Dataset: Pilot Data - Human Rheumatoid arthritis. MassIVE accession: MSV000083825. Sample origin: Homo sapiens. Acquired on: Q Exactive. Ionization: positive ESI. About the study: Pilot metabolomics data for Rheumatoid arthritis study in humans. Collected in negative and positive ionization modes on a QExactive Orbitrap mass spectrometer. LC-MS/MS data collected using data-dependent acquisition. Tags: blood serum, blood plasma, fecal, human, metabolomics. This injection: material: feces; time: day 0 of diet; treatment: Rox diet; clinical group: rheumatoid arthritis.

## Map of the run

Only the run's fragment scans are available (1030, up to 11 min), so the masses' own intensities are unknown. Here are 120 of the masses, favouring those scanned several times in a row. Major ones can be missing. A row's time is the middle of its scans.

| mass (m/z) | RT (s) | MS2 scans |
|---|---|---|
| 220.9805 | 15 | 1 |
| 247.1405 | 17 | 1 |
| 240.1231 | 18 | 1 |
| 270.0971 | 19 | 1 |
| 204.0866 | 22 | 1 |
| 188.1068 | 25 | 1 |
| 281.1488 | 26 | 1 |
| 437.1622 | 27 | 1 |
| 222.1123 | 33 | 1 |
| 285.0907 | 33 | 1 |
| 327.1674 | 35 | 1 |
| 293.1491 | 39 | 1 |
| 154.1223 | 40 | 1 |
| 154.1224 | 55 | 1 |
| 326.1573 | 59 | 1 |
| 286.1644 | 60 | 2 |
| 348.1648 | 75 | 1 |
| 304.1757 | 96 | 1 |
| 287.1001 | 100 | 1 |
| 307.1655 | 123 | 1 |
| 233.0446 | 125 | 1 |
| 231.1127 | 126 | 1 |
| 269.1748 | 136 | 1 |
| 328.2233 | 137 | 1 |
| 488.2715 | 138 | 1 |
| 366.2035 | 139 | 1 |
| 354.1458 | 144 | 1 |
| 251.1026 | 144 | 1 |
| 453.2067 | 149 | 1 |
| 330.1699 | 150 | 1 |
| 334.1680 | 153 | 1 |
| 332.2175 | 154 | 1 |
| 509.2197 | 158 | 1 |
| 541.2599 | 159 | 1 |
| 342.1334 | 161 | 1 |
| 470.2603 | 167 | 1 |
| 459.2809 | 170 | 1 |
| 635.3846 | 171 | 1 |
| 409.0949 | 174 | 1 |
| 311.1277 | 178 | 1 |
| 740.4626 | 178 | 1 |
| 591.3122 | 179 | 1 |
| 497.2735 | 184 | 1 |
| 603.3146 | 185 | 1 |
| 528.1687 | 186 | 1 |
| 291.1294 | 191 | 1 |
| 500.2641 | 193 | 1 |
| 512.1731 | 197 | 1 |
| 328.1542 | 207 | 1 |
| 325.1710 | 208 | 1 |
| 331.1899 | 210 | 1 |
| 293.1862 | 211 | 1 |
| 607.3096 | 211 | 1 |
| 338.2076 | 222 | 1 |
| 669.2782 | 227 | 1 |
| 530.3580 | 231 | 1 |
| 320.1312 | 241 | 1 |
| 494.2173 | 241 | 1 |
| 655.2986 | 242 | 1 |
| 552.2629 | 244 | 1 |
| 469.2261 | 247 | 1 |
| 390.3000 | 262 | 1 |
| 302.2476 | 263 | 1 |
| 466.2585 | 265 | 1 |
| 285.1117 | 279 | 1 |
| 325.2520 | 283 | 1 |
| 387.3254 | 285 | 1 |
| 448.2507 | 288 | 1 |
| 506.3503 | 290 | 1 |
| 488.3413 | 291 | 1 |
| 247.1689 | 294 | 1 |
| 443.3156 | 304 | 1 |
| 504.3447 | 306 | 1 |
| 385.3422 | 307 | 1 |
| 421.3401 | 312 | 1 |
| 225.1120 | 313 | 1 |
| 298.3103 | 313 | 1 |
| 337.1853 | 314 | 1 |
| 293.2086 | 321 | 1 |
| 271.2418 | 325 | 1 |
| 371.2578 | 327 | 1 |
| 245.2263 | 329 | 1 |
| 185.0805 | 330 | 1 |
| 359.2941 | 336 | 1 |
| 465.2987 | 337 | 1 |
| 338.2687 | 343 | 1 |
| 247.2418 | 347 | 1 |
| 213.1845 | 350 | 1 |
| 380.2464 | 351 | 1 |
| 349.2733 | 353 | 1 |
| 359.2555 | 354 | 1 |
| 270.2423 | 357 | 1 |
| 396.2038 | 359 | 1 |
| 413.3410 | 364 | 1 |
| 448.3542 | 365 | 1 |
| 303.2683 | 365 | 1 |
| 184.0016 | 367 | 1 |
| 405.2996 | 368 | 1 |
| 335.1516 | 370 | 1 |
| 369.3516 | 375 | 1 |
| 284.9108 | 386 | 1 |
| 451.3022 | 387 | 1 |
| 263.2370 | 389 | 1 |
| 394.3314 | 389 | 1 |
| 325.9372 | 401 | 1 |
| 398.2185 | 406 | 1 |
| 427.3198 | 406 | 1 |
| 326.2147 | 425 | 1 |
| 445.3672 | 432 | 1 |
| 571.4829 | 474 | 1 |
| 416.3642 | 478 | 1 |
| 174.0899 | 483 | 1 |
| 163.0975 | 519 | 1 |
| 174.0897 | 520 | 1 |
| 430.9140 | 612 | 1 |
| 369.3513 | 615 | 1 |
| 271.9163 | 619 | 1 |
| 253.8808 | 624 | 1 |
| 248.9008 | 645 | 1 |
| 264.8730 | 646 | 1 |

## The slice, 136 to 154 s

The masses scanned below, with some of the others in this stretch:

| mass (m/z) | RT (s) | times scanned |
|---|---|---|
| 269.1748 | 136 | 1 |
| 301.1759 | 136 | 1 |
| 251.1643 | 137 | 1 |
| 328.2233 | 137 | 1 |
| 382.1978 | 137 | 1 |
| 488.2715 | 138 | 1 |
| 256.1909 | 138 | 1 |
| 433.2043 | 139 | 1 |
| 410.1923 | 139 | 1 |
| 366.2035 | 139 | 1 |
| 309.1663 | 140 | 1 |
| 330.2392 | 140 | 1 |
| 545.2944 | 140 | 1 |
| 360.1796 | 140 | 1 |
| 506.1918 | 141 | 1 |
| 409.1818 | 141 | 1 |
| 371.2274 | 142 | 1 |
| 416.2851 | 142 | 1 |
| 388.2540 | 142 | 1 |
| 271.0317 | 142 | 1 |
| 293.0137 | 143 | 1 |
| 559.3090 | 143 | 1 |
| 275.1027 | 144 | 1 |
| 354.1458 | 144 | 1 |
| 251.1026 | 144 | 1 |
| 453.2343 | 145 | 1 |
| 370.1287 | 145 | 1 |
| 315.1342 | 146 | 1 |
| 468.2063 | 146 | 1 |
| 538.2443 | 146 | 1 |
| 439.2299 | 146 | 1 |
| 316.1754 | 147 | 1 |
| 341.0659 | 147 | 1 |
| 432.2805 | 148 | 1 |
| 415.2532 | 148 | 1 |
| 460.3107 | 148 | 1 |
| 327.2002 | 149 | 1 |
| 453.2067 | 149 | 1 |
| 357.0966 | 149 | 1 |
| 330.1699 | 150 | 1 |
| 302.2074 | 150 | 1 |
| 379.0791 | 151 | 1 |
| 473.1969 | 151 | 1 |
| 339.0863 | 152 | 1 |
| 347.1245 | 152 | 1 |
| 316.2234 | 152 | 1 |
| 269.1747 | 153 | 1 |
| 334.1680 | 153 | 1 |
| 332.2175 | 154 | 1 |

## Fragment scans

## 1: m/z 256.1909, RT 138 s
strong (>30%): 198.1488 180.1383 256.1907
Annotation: Likely formula C14H25NO3 ([M+H]+, ion C14H26NO3+).
Chance of each structure for C14H25NO3 [M+H]+:
- CC(=O)CC(C)NCC1(CC(=O)O)CCCCC1 (in silico): 19%
- none of these: 81%
Peaks:
- 256.1907: C14H26NO3+ precursor
- 198.1488: C11H20NO2+ loss of C3H6O
- 180.1383: C11H18NO+ loss of C3H8O2

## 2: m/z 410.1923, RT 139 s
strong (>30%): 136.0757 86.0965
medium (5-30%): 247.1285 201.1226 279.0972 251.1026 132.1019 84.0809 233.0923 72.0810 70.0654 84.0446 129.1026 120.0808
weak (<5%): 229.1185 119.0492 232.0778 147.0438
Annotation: Tentatively Tyr-Ile-Asp, CCC(C)C(NC(=O)C(N)Cc1ccc(O)cc1)C(=O)NC(CC(=O)O)C(=O)O or a related isomer (C19H27N3O7, [M+H]+).
Peaks:
- 279.0972: C13H15N2O5+
- 251.1026: C12H15N2O4+
- 247.1285: C10H19N2O5+
- 233.0923: C12H13N2O3+
- 229.1185: C10H17N2O4+
- 201.1226: C9H17N2O3+
- 147.0438: C9H7O2+
- 136.0757: C8H10NO+
- 132.1019: C6H14NO2+
- 129.1026: C6H13N2O+
- 120.0808: C8H10N+
- 119.0492: C8H7O+
- 86.0965: C5H12N+
- 84.0809: C5H10N+
- 84.0446: C4H6NO+
- 72.0810: C4H10N+
- 70.0654: C4H8N+

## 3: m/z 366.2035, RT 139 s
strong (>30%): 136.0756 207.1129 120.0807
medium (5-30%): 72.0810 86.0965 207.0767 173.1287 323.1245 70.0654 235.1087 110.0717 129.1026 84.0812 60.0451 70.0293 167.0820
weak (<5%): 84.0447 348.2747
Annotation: Tentatively Ala-Tyr-Ile, CCC(C)C(NC(=O)C(Cc1ccc(O)cc1)NC(=O)C(C)N)C(=O)O or a related isomer (C18H27N3O5, [M+H]+).
Peaks:
- 207.1129: C11H15N2O2+
- 207.0767: C10H11N2O3+
- 173.1287: C8H17N2O2+
- 167.0820: C8H11N2O2+
- 136.0756: C8H10NO+
- 129.1026: C6H13N2O+
- 120.0807: C8H10N+
- 110.0717: C5H8N3+
- 86.0965: C5H12N+
- 84.0812: C5H10N+
- 84.0447: C4H6NO+
- 72.0810: C4H10N+
- 70.0654: C4H8N+
- 70.0293: C3H4NO+
- 60.0451: C2H6NO+

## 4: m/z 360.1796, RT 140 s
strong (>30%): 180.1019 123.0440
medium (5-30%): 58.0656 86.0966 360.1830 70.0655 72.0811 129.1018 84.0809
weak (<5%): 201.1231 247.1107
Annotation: Tentative composition C20H26NO5+.
Peaks:
- 360.1830: C20H26NO5+ precursor
- 180.1019: C10H14NO2+
- 123.0440: C7H7O2+
- 86.0966: C5H12N+
- 84.0809: C5H10N+
- 72.0811: C4H10N+
- 70.0655: C4H8N+
- 58.0656: C3H8N+

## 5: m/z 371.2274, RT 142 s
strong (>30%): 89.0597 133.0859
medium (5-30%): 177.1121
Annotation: Ion formula C16H35O9+; adduct and structure open. Likely class: Organooxygen compounds.
Peaks:
- 177.1121: C8H17O4+
- 133.0859: C6H13O3+
- 89.0597: C4H9O2+

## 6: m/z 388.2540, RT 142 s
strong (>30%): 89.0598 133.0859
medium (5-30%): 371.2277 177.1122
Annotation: Best structure, with high confidence: Octaethylene glycol, OCCOCCOCCOCCOCCOCCOCCOCCO (C16H34O9, [M+NH4]+). Likely class: Organooxygen compounds.
Chance of each structure for C16H34O9 [M+NH4]+:
- Octaethylene glycol, OCCOCCOCCOCCOCCOCCOCCOCCO: 91%
- none of these: 9%
Peaks:
- 371.2277: C16H35O9+ loss of NH3
- 177.1122: C8H17O4+ (*CCOCCOCCOCCO)
- 133.0859: C6H13O3+ (*CCOCCOCCO)
- 89.0598: C4H9O2+ (*CCOCCO)

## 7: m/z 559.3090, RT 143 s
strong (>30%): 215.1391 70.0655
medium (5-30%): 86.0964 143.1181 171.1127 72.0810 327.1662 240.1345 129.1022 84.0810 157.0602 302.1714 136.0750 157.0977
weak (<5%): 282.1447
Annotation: Small ions: 171.1127 C8H15N2O2+, 157.0977 C7H13N2O2+, 157.0602 C6H9N2O3+, 143.1181 C7H15N2O+, 129.1022 C6H13N2O+, 86.0964 C5H12N+, 84.0810 C5H10N+, 72.0810 C4H10N+, 70.0655 C4H8N+. Possible markers: 86.0964 (leucine or isoleucine immonium), 70.0655 (proline immonium). No confident formula. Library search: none.

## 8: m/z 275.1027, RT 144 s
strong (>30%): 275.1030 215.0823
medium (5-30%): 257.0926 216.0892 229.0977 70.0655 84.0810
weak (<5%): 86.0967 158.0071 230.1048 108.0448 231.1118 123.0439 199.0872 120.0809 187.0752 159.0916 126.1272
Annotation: Ion formula C14H15N2O4+; adduct and structure open.
Peaks:
- 275.1030: C14H15N2O4+ precursor
- 257.0926: C14H13N2O3+ loss of H2O
- 229.0977: C13H13N2O2+ loss of CH2O2
- 216.0892: C12H12N2O2+•
- 215.0823: C12H11N2O2+ loss of C2H4O2
- 199.0872: C12H11N2O+ loss of C2H4O3
- 187.0752: C12H11O2+ loss of C2H4N2O2
- 159.0916: C10H11N2+
- 123.0439: C7H7O2+
- 120.0809: C8H10N+
- 108.0448: C6H6NO+
- 84.0810: C5H10N+
- 70.0655: C4H8N+

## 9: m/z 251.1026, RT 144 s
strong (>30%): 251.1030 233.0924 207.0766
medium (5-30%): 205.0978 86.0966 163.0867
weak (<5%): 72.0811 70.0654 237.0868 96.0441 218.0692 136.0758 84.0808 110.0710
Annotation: Ion formula C12H15N2O4+; adduct and structure open.
Peaks:
- 251.1030: C12H15N2O4+ precursor
- 237.0868: C11H13N2O4+ loss of CH2
- 233.0924: C12H13N2O3+ loss of H2O
- 207.0766: C10H11N2O3+ loss of C2H4O
- 205.0978: C11H13N2O2+ loss of CH2O2
- 163.0867: C9H11N2O+ loss of C3H4O3
- 136.0758: C8H10NO+
- 96.0441: C5H6NO+
- 84.0808: C5H10N+
- 72.0811: C4H10N+
- 70.0654: C4H8N+

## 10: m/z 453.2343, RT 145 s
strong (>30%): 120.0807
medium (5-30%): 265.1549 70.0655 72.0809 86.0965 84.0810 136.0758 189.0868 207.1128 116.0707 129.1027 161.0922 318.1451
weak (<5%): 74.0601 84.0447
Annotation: Likely formula C21H32N4O7 ([M+H]+, ion C21H33N4O7+). Likely class: Polypeptides.
Chance of each structure for C21H32N4O7 [M+H]+:
- CC(C)C(NC(=O)C(Cc1ccccc1)NC(=O)C(CO)NC(=O)C(N)C(C)O)C(=O)O (in silico): 17%
- none of these: 83%
Peaks:
- 318.1451: C16H20N3O4+
- 265.1549: C14H21N2O3+
- 207.1128: C11H15N2O2+
- 189.0868: C7H13N2O4+
- 161.0922: C6H13N2O3+
- 136.0758: C8H10NO+
- 129.1027: C6H13N2O+
- 120.0807: C8H10N+
- 116.0707: C5H10NO2+
- 86.0965: C5H12N+
- 84.0810: C5H10N+
- 84.0447: C4H6NO+
- 74.0601: C3H8NO+
- 72.0809: C4H10N+
- 70.0655: C4H8N+

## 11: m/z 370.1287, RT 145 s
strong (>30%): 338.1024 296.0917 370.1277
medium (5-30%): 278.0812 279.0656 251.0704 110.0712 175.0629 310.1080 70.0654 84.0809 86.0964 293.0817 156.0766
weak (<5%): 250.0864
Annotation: Ion C20H20NO6+; neutral C20H19NO6, RDBE 12; structure open.
Peaks:
- 370.1277: C20H20NO6+ precursor
- 338.1024: C19H16NO5+ loss of CH4O
- 310.1080: C18H16NO4+ loss of C2H4O2
- 296.0917: C17H14NO4+ loss of C3H6O2
- 293.0817: C18H13O4+ loss of C2H7NO2
- 279.0656: C17H11O4+ loss of C3H9NO2
- 278.0812: C17H12NO3+ loss of C3H8O3
- 251.0704: C16H11O3+
- 250.0864: C16H12NO2+
- 86.0964: C5H12N+
- 84.0809: C5H10N+
- 70.0654: C4H8N+

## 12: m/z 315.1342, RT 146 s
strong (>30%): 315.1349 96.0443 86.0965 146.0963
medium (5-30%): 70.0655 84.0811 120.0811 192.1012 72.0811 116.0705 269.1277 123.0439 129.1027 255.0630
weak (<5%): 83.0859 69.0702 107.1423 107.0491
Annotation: Ion formula C17H19N2O4+; adduct and structure open. Likely class: Carboxylic acids and derivatives.
Chance of each structure for C17H19N2O4 [M]+:
- CC(C(=O)NC(Cc1ccccc1)C(=O)O)[n+]1cccc(O)c1 (in silico): 20%
- none of these: 80%
Peaks:
- 315.1349: C17H19N2O4+ precursor
- 269.1277: C16H17N2O2+ loss of CH2O2
- 192.1012: C11H14NO2+
- 146.0963: C10H12N+
- 129.1027: C6H13N2O+
- 123.0439: C7H7O2+
- 120.0811: C8H10N+
- 116.0705: C5H10NO2+
- 107.0491: C7H7O+
- 96.0443: C5H6NO+
- 86.0965: C5H12N+
- 84.0811: C5H10N+
- 83.0859: C6H11+
- 72.0811: C4H10N+
- 70.0655: C4H8N+
- 69.0702: C5H9+

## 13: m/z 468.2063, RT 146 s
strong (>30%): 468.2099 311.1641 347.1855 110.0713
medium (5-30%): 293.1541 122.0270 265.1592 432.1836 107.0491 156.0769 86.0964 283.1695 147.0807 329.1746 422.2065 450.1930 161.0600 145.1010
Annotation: Formula candidates: C24H30N5O3S+, score 0.60. If right, neutral C24H29N5O3S, [M+H]+. Assuming C24H30N5O3S+: assigned product ions: 432.1836 C24H26N5OS+, 347.1855 C21H23N4O+, 311.1641 C20H23O3+, 293.1541 C20H21O2+, 283.1695 C19H23O2+, 265.1592 C19H21O+, 161.0600 C10H9O2+, 156.0769 C6H10N3O2+, 147.0807 C10H11O+, 145.1010 C11H13+, 122.0270 C3H8NO2S+, 110.0713 C5H8N3+, 107.0491 C7H7O+, 86.0964 C5H12N+. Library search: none.

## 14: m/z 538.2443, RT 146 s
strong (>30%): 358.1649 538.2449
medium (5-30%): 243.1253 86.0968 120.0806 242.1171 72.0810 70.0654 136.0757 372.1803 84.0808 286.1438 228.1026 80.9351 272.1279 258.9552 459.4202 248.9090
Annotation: Small ions: 136.0757 C8H10NO+, 120.0806 C8H10N+, 86.0968 C5H12N+, 84.0808 C5H10N+, 72.0810 C4H10N+, 70.0654 C4H8N+. Possible markers: 120.0806 (phenylalanine immonium), 86.0968 (leucine or isoleucine immonium). Formula candidates: C30H36NO8+, score 0.32. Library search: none.

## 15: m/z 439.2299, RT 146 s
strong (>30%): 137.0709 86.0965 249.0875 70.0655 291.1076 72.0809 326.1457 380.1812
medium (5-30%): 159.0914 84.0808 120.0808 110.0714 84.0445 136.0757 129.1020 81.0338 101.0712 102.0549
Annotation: Small ions: 159.0914 C10H11N2+, 137.0709 C7H9N2O+, 136.0757 C8H10NO+, 129.1020 C6H13N2O+, 120.0808 C8H10N+, 110.0714 C5H8N3+, 102.0549 C4H8NO2+, 101.0712 C4H9N2O+, 86.0965 C5H12N+, 84.0808 C5H10N+, 84.0445 C4H6NO+, 81.0338 C5H5O+, 72.0809 C4H10N+, 70.0655 C4H8N+. Possible markers: 159.0914 (tryptophan immonium), 136.0757 (tyrosine immonium), 120.0808 (phenylalanine immonium). Formula candidates: C19H31N6O6+, score 0.28. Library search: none.

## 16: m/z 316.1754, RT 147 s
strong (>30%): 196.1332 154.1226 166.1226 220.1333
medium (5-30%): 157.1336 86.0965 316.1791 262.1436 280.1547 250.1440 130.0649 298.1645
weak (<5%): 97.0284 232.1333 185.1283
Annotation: Likely formula C15H25NO6 ([M+H]+, ion C15H26NO6+).
Peaks:
- 316.1791: C15H26NO6+ precursor
- 298.1645: C15H24NO5+ loss of H2O
- 280.1547: C15H22NO4+ loss of 2 H2O
- 262.1436: C15H20NO3+ loss of 3 H2O
- 250.1440: C14H20NO3+
- 232.1333: C14H18NO2+
- 220.1333: C13H18NO2+
- 196.1332: C11H18NO2+
- 166.1226: C10H16NO+
- 154.1226: C9H16NO+
- 130.0649: C9H8N+
- 97.0284: C5H5O2+
- 86.0965: C5H12N+

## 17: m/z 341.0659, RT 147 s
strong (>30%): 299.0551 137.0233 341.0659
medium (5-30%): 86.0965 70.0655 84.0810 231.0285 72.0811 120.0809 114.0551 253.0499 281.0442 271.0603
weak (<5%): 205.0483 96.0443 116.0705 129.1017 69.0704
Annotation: Mass differences fit C2H2O to 299.0551. Small ions: 120.0809 C8H10N+, 114.0551 C5H8NO2+, 86.0965 C5H12N+, 84.0810 C5H10N+, 72.0811 C4H10N+, 70.0655 C4H8N+. Possible markers: 86.0965 (leucine or isoleucine immonium). Formula candidates: C10H19N2O7P2+, score 0.13. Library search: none.

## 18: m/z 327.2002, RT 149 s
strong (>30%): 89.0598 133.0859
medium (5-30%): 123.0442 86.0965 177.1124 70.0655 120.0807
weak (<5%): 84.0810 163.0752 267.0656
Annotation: Best structure, with high confidence: heptaethylene glycol, OCCOCCOCCOCCOCCOCCOCCO (C14H30O8, [M+H]+). Likely class: Organooxygen compounds.
Chance of each structure for C14H30O8 [M+H]+:
- heptaethylene glycol, OCCOCCOCCOCCOCCOCCOCCO: 94%
- none of these: 6%
Peaks:
- 177.1124: C8H17O4+ (*CCOCCOCCOCCO)
- 163.0752: C10H11O2+
- 133.0859: C6H13O3+ (*CCOCCOCCO)
- 123.0442: C7H7O2+
- 89.0598: C4H9O2+ (*CCOCCO)

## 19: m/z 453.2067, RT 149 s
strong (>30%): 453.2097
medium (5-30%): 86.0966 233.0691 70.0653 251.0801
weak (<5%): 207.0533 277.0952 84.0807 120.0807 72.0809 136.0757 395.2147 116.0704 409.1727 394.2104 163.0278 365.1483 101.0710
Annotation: Small ions: 136.0757 C8H10NO+, 120.0807 C8H10N+, 116.0704 C5H10NO2+, 101.0710 C4H9N2O+, 86.0966 C5H12N+, 84.0807 C5H10N+, 72.0809 C4H10N+, 70.0653 C4H8N+. Possible markers: 136.0757 (tyrosine immonium), 120.0807 (phenylalanine immonium), 86.0966 (leucine or isoleucine immonium). Formula candidates: C23H29N6O2S+, score 0.17. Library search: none.

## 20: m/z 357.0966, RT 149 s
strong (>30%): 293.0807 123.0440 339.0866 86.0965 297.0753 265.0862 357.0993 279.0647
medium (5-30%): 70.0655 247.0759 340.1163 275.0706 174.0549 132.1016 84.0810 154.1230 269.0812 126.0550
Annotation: Mass differences fit H2O to 339.0866, C2H4O2 to 297.0753, CH2O2 + H2O to 293.0807. Small ions: 154.1230 C9H16NO+, 132.1016 C6H14NO2+, 126.0550 C6H8NO2+, 123.0440 C7H7O2+, 86.0965 C5H12N+, 84.0810 C5H10N+, 70.0655 C4H8N+. Possible markers: 86.0965 (leucine or isoleucine immonium), 84.0810 (lysine or pipecolate immonium), 70.0655 (proline immonium). No confident formula. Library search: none.

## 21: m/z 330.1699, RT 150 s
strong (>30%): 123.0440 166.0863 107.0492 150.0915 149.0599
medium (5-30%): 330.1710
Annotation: Ion formula C19H24NO4+; adduct and structure open.
Peaks:
- 330.1710: C19H24NO4+ precursor
- 166.0863: C9H12NO2+
- 150.0915: C9H12NO+
- 149.0599: C9H9O2+
- 123.0440: C7H7O2+
- 107.0492: C7H7O+

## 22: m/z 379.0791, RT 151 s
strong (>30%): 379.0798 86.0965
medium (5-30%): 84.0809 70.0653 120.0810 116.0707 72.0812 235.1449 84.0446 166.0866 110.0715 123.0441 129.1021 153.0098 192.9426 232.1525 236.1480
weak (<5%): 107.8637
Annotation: Small ions: 166.0866 C9H12NO2+, 129.1021 C6H13N2O+, 123.0441 C7H7O2+, 120.0810 C8H10N+, 116.0707 C5H10NO2+, 110.0715 C5H8N3+, 86.0965 C5H12N+, 84.0809 C5H10N+, 84.0446 C4H6NO+, 72.0812 C4H10N+, 70.0653 C4H8N+. Possible markers: 120.0810 (phenylalanine immonium), 110.0715 (histidine immonium), 86.0965 (leucine or isoleucine immonium). No confident formula. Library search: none.

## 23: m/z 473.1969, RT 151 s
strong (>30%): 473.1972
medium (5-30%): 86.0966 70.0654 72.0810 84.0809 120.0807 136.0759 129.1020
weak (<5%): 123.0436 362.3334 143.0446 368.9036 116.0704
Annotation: Formula candidates: C17H33N2O13+, score 0.76. Assuming C17H33N2O13+: fragments: 143.0446 C5H7N2O3+, 136.0759 C8H10NO+, 129.1020 C6H13N2O+, 123.0436 C7H7O2+, 120.0807 C8H10N+, 116.0704 C5H10NO2+, 86.0966 C5H12N+, 84.0809 C5H10N+, 72.0810 C4H10N+, 70.0654 C4H8N+. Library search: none.

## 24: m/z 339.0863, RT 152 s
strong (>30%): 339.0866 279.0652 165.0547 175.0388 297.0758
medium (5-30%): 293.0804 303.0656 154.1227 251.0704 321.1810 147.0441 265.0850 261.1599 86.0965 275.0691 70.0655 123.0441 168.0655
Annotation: Mass differences fit 2 H2O to 303.0656, C2H2O to 297.0758, CH2O2 to 293.0804, C2H4O2 to 279.0652. Small ions: 168.0655 C8H10NO3+, 154.1227 C9H16NO+, 123.0441 C7H7O2+, 86.0965 C5H12N+, 70.0655 C4H8N+. Possible markers: 86.0965 (leucine or isoleucine immonium). Formula candidates: C11H19N2O8S+, score 0.17. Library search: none.

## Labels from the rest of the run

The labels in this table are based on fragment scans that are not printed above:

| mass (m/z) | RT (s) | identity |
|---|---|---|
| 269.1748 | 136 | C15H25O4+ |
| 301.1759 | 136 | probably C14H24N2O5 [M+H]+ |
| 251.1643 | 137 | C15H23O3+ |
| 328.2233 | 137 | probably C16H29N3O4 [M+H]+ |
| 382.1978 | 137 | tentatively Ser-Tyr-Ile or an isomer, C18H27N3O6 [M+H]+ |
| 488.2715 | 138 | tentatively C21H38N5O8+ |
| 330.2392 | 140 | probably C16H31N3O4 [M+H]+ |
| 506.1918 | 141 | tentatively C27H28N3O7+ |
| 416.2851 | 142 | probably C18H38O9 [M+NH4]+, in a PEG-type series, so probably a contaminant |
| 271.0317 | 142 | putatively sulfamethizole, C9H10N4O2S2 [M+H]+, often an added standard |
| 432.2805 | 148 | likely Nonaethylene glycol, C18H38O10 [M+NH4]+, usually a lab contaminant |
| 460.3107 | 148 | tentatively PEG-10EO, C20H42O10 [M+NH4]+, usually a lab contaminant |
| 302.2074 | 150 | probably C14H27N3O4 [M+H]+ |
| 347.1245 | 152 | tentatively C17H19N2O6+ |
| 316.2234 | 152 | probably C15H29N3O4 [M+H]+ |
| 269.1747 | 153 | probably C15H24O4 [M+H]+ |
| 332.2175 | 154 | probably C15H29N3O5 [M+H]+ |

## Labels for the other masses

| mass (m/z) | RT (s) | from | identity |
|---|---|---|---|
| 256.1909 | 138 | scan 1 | probably C14H25NO3 [M+H]+ |
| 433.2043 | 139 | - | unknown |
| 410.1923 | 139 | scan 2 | tentatively Tyr-Ile-Asp or an isomer, C19H27N3O7 [M+H]+ |
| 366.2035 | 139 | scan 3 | tentatively Ala-Tyr-Ile or an isomer, C18H27N3O5 [M+H]+ |
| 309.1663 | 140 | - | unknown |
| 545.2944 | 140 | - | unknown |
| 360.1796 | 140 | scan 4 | tentatively C20H26NO5+ |
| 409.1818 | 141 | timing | probably [M+K]+ of the molecule that gives 388.2540 (Octaethylene glycol), usually a lab contaminant |
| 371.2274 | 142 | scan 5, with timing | probably [M+H]+ of the molecule that gives 388.2540 (Octaethylene glycol), usually a lab contaminant |
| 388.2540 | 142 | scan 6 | Octaethylene glycol, C16H34O9 [M+NH4]+, usually a lab contaminant |
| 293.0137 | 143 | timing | probably [M+Na]+ of the molecule that gives 271.0317 (putatively sulfamethizole), often an added standard |
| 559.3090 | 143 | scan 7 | unknown |
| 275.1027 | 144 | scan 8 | C14H15N2O4+ |
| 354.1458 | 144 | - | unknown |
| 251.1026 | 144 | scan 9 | C12H15N2O4+ |
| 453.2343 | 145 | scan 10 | probably C21H32N4O7 [M+H]+ |
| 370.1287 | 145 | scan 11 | C20H20NO6+ |
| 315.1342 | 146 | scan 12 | C17H19N2O4+ |
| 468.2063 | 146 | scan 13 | unknown |
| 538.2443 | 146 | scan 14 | unknown |
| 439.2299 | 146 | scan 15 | unknown |
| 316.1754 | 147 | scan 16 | probably C15H25NO6 [M+H]+ |
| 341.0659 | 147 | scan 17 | unknown |
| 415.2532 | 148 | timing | probably [M+H]+ of the molecule that gives 432.2805 (likely Nonaethylene glycol), usually a lab contaminant |
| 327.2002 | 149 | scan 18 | heptaethylene glycol, C14H30O8 [M+H]+, usually a lab contaminant |
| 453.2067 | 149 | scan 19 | unknown |
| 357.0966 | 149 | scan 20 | unknown |
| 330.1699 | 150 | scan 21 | C19H24NO4+ |
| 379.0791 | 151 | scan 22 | unknown |
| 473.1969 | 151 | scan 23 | unknown |
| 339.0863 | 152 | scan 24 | unknown |
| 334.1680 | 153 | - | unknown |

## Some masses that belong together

- At 142 s, 3 masses probably come from one molecule, Octaethylene glycol (C16H34O9), usually a lab contaminant: 388.2540 [M+NH4]+, 371.2274 [M+H]+ and 409.1818 [M+K]+.
- At 142 s, 2 masses probably come from one molecule, putatively sulfamethizole (C9H10N4O2S2), often an added standard: 271.0317 [M+H]+ and 293.0137 [M+Na]+.
- At 148 s, 2 masses probably come from one molecule, likely Nonaethylene glycol (C18H38O10), usually a lab contaminant: 432.2805 [M+NH4]+ and 415.2532 [M+H]+.